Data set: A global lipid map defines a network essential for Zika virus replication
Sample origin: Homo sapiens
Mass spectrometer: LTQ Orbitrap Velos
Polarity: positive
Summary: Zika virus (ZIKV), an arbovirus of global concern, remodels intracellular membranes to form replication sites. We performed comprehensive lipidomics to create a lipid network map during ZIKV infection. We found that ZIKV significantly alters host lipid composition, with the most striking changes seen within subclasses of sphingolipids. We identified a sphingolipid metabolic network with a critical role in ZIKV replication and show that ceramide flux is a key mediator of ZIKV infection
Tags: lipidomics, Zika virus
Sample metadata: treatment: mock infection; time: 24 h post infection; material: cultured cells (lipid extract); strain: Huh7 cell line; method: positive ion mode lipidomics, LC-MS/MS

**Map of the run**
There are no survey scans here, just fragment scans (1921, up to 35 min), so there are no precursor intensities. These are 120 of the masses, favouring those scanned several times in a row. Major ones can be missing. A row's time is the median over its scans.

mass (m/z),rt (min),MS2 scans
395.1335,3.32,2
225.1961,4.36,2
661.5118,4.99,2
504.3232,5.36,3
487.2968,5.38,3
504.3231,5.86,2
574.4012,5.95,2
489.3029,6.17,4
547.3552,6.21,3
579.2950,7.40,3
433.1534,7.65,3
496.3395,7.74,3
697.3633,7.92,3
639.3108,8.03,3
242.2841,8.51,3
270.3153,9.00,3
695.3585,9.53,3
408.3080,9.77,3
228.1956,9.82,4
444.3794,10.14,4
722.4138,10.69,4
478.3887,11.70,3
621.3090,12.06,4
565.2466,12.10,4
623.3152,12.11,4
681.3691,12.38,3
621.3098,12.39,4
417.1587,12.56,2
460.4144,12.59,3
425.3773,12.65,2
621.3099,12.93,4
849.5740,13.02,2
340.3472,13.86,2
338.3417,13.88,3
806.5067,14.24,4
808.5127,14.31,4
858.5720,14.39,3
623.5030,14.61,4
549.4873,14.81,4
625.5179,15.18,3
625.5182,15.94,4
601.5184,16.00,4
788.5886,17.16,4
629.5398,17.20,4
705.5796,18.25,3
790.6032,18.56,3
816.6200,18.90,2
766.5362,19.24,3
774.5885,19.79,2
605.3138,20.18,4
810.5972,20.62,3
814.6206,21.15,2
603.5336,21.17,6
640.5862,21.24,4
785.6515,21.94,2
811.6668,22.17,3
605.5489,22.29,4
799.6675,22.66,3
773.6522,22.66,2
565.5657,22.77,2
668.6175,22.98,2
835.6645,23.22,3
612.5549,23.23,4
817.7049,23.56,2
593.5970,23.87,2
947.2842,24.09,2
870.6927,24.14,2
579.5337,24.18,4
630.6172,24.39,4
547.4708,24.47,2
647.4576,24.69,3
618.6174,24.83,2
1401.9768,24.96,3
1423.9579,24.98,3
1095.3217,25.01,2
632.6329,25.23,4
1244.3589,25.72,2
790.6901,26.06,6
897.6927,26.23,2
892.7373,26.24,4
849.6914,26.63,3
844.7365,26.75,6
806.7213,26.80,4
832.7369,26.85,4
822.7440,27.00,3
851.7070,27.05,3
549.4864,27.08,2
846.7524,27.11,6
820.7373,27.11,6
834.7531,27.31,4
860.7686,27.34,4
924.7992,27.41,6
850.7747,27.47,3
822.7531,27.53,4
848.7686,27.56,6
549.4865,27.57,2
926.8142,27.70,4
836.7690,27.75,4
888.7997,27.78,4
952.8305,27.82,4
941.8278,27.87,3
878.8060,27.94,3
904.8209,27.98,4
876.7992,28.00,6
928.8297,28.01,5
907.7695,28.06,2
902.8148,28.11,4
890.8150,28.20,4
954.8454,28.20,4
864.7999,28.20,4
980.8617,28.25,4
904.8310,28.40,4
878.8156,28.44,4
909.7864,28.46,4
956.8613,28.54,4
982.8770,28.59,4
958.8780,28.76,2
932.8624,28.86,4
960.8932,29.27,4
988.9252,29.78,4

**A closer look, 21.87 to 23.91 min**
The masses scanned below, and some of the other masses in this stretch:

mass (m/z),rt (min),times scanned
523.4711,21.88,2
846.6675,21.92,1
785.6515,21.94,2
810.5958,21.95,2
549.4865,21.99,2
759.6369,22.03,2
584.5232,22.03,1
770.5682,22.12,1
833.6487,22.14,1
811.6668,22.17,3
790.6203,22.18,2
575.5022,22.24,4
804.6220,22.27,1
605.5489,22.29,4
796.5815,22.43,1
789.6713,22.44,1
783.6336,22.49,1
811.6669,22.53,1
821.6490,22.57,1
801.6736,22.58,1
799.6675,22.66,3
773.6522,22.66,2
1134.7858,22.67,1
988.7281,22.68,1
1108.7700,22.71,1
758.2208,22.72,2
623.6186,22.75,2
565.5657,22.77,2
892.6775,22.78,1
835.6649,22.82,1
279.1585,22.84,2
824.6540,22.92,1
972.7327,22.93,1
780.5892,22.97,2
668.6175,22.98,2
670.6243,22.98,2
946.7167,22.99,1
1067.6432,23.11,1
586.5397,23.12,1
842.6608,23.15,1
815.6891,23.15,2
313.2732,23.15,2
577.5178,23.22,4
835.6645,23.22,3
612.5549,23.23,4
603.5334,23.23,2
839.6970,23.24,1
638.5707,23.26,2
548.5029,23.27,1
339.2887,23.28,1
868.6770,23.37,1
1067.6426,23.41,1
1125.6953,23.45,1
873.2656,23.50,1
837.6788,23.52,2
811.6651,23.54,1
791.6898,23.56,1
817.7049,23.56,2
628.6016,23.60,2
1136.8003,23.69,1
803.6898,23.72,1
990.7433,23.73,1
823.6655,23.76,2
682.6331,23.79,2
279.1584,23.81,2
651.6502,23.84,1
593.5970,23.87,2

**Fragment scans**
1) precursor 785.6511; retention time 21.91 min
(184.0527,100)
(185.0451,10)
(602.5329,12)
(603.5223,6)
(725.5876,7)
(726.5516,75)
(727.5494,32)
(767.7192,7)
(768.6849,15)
Ion formula probably C45H90N2O6P+. Some main peaks are unassigned, so the spectrum may be mixed.

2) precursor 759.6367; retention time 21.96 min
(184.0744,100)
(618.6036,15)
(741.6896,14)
sphingomyelin; SM 38:1;O2; C43H87N2O6P; [M+H]+. Only the total of carbons and double bonds is known.

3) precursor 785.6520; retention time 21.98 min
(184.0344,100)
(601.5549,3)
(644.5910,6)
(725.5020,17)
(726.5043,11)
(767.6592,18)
Ion formula probably C45H90N2O6P+. Some main peaks are unassigned, so the spectrum may be mixed.

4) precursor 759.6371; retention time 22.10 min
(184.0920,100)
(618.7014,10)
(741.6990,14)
Ion formula probably C43H88N2O6P+. This scan alone may not settle the call. Some main peaks are unassigned, so the spectrum may be mixed.

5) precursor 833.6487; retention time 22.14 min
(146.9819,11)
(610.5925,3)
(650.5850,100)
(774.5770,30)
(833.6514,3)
Probably SM 42:3;O2, C47H91N2O6P, as [M+Na]+. Estimated probability 0.82.
Annotated peaks:
833.6514 C47H91N2NaO6P+ (precursor)
774.5770 C44H82NNaO6P+ loss of C3H9N
146.9819 C2H5NaO4P+

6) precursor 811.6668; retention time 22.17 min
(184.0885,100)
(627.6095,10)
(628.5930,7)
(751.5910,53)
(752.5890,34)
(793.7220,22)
Appears at about the same time as scan 5, and the two masses fit one molecule, C47H91N2O6P, as [M+Na]+ there and [M+H]+ here. So this ion is probably C47H92N2O6P+.

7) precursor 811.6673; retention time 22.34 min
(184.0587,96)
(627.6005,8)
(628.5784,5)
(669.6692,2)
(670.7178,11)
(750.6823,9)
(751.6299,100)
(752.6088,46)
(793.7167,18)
This mass peaks at the same time as that of scan 5, and the two masses fit one molecule, C47H91N2O6P, as [M+Na]+ there and [M+H]+ here. That would make the ion C47H92N2O6P+.

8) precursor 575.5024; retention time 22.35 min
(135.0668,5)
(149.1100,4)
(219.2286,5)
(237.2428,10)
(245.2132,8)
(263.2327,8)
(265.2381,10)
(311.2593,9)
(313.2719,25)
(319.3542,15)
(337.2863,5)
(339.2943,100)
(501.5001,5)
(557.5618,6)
Ion formula probably C37H67O4+. Some main peaks are unassigned, so the spectrum may be mixed.

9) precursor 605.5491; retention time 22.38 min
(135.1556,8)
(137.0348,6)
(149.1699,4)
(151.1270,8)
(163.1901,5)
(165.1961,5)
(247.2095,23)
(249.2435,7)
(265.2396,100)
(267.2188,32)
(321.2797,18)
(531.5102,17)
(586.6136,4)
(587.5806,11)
Ion formula probably C39H73O4+. This scan alone may not settle the call.

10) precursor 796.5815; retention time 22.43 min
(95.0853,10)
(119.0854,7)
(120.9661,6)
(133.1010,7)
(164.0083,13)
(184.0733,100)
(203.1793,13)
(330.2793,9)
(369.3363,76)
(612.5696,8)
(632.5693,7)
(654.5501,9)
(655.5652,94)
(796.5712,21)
Ion formula C45H83NO8P+; adduct and structure open. Estimated probability 1.00. Likely class: Glycerophospholipids.
Annotated peaks:
655.5652 C43H75O4+ loss of C2H8NO4P
612.5696 C41H74NO2+ loss of C4H9O6P
369.3363 C23H45O3+
330.2793 C22H36NO+
203.1793 C15H23+
184.0733 C5H15NO4P+
133.1010 C10H13+
119.0854 C9H11+
95.0853 C7H11+

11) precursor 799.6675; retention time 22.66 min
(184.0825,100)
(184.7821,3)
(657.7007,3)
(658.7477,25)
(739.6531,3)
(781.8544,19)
Ion formula C46H92N2O6P+; adduct and structure open. This scan alone may not settle the call.

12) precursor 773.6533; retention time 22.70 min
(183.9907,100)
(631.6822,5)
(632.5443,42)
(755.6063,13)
Ion formula probably C44H90N2O6P+. This scan alone may not settle the call.

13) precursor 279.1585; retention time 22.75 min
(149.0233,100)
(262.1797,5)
Likely formula C16H22O4 ([M+H]+, ion C16H23O4+). Estimated probability 0.98. Likely class: Benzene and substituted derivatives.
Annotated peaks:
149.0233 C8H5O3+ loss of C8H18O

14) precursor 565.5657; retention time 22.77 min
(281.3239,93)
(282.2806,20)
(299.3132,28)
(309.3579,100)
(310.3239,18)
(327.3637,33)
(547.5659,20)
Ion formula C36H73N2O2+; adduct and structure open. This scan alone may not settle the call. Some main peaks are unassigned, so the spectrum may be mixed.

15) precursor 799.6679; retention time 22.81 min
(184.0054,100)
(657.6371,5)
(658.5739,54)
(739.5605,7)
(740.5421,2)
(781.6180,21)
Ion formula C46H92N2O6P+; adduct and structure open. This scan alone may not settle the call. Some main peaks are unassigned, so the spectrum may be mixed.

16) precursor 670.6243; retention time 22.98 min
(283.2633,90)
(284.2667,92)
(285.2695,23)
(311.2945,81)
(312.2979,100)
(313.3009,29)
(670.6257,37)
Ion formula probably C41H82NO5+. What was isolated is the M+2 isotope of that ion.

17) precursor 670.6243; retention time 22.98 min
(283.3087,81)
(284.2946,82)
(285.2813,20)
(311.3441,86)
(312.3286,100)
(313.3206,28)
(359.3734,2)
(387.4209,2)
Ion formula probably C41H82NO5+. What was isolated is the M+2 isotope of that ion.

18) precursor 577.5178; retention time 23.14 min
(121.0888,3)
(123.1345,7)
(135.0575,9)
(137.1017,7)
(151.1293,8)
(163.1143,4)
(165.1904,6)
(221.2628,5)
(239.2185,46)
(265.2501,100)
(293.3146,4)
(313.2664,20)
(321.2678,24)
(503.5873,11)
Ion formula probably C37H69O4+. This scan alone may not settle the call.

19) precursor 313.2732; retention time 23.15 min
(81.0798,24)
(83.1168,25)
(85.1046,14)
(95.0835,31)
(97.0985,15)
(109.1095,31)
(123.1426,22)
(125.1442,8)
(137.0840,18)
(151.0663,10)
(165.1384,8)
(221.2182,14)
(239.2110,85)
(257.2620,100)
Ion formula C19H37O3+; adduct and structure open. This scan alone may not settle the call. Some main peaks are unassigned, so the spectrum may be mixed.

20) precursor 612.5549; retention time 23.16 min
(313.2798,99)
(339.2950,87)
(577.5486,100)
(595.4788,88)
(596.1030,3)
Ion formula probably C37H74NO5+. Some main peaks are unassigned, so the spectrum may be mixed.

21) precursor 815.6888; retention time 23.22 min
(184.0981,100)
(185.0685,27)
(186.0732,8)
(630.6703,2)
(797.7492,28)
Ion formula probably C47H94N2O6P+. What was isolated is the M+2 isotope of that ion.

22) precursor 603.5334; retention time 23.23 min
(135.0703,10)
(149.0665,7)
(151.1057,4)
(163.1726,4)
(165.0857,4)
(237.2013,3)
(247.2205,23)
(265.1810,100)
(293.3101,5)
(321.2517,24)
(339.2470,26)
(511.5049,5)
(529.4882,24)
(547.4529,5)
Ion formula C39H71O4+; adduct and structure open. This scan alone may not settle the call.

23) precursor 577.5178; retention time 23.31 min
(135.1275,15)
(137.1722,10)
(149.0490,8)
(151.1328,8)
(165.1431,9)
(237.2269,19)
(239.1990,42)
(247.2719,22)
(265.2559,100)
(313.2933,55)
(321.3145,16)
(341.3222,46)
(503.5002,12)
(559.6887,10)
Ion formula probably C37H69O4+.

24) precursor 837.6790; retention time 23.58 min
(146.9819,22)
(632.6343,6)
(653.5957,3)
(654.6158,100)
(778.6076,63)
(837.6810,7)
Probably SM 42:1;O2, C47H95N2O6P, as [M+Na]+. Estimated probability 0.83.
Annotated peaks:
837.6810 C47H95N2NaO6P+ (precursor)
778.6076 C44H86NNaO6P+ loss of C3H9N
632.6343 C42H82NO2+
146.9819 C2H5NaO4P+

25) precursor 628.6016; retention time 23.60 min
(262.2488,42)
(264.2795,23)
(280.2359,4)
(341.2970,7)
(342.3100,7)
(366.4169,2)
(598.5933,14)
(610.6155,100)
Ion formula C42H78NO2+; adduct and structure open. This scan alone may not settle the call. Some main peaks are unassigned, so the spectrum may be mixed.

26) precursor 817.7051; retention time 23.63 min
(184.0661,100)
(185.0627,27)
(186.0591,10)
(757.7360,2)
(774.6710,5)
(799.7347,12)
Ion formula probably C47H96N2O6P+. What was isolated is the M+2 isotope of that ion.

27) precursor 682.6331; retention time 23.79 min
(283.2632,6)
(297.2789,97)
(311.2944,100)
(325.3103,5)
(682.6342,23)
Ion formula probably C42H84NO5+. Estimated probability 0.64.
Annotated peaks:
682.6342 C42H84NO5+ (precursor)
325.3103 C21H41O2+
311.2944 C20H39O2+
297.2789 C19H37O2+
283.2632 C18H35O2+

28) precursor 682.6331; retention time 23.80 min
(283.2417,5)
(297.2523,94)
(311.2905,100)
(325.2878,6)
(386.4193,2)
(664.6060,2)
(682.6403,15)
Ion formula probably C42H84NO5+. Some main peaks are unassigned, so the spectrum may be mixed.

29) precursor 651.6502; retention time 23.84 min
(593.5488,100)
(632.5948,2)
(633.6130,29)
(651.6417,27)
Reads as inorganic or metal-containing ion. Estimated probability 0.65.

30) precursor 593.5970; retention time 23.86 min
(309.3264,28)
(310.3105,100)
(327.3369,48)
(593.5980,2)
[M+H]+ of C38H76N2O2; probably CCCCCCCCCCCCCCCCCC(=O)NCCNC(=O)CCCCCCCCCCCCCCCCC or a near isomer. Estimated probability 0.75. Likely class: Fatty Acyls.
Annotated peaks:
593.5980 C38H77N2O2+ (precursor)
327.3369 C20H43N2O+
310.3105 C20H40NO+
309.3264 C20H41N2+

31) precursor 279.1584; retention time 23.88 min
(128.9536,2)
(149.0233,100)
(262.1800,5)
Likely formula C16H22O4 ([M+H]+, ion C16H23O4+). Estimated probability 0.98. Likely class: Benzene and substituted derivatives.
Annotated peaks:
149.0233 C8H5O3+ loss of C8H18O

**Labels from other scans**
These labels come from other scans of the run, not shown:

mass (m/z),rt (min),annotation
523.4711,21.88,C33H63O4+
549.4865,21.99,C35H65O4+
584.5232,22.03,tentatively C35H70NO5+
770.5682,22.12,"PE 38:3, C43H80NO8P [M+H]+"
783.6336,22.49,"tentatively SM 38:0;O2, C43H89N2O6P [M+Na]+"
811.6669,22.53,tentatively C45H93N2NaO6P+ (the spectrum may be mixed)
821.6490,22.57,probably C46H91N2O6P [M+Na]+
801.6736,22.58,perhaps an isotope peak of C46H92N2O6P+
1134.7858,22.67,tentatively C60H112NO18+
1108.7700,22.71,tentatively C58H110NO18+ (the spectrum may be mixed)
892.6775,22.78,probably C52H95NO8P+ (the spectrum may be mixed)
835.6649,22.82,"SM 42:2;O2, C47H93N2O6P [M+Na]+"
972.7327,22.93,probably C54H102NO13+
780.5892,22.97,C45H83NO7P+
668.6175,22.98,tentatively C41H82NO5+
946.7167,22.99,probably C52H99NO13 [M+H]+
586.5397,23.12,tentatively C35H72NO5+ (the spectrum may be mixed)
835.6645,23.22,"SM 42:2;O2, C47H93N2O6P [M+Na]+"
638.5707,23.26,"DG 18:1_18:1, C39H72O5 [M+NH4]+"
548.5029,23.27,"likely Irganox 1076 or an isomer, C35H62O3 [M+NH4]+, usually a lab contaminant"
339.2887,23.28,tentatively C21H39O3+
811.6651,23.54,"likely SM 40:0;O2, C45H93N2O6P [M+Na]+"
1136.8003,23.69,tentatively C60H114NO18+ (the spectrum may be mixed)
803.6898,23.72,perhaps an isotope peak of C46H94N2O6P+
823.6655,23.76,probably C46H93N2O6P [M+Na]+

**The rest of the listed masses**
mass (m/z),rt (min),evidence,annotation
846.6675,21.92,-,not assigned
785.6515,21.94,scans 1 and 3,tentatively C45H90N2O6P+ (the spectrum may be mixed)
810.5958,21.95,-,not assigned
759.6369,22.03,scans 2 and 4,"SM 38:1;O2, C43H87N2O6P [M+H]+"
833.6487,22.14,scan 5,"likely SM 42:3;O2, C47H91N2O6P [M+Na]+"
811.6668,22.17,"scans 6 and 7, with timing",probably [M+H]+ of the molecule that gives 833.6487 (likely SM 42:3;O2)
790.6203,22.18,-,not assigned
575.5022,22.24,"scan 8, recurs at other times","tentatively C37H67O4+ (the spectrum may be mixed) (perhaps background, or a peak's tail)"
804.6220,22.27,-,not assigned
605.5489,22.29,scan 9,tentatively C39H73O4+
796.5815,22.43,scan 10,C45H83NO8P+
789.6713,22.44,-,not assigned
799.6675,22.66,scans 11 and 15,probably C46H92N2O6P+
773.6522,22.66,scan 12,tentatively C44H90N2O6P+
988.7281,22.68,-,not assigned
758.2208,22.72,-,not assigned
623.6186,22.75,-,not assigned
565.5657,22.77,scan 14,probably C36H73N2O2+ (the spectrum may be mixed)
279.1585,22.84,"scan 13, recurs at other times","probably C16H22O4 [M+H]+ (perhaps background, or a peak's tail)"
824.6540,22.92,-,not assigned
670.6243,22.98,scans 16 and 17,perhaps an isotope peak of C41H82NO5+
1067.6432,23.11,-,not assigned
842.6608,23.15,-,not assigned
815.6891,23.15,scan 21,perhaps an isotope peak of C47H94N2O6P+
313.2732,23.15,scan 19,probably C19H37O3+ (the spectrum may be mixed)
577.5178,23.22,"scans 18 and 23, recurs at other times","tentatively C37H69O4+ (perhaps background, or a peak's tail)"
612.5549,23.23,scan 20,tentatively C37H74NO5+ (the spectrum may be mixed)
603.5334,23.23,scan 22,probably C39H71O4+
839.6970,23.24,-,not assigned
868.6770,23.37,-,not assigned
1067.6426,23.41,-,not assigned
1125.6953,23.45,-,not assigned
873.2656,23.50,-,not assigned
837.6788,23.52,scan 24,"likely SM 42:1;O2, C47H95N2O6P [M+Na]+"
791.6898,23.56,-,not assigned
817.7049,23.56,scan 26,perhaps an isotope peak of C47H96N2O6P+
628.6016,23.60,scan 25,probably C42H78NO2+ (the spectrum may be mixed)
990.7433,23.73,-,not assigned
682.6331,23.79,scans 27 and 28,tentatively C42H84NO5+
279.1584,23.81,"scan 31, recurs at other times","probably C16H22O4 [M+H]+ (perhaps background, or a peak's tail)"
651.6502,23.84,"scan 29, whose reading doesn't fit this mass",not assigned
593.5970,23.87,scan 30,"likely CCCCCCCCCCCCCCCCCC(=O)NCCNC(=O)CCCCCCCCCCCCCCCCC or an isomer, C38H76N2O2 [M+H]+, usually a lab contaminant"

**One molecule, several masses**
- At 22.14 min, 2 masses probably come from one molecule, likely SM 42:3;O2 (C47H91N2O6P): 833.6487 [M+Na]+ and 811.6668 [M+H]+.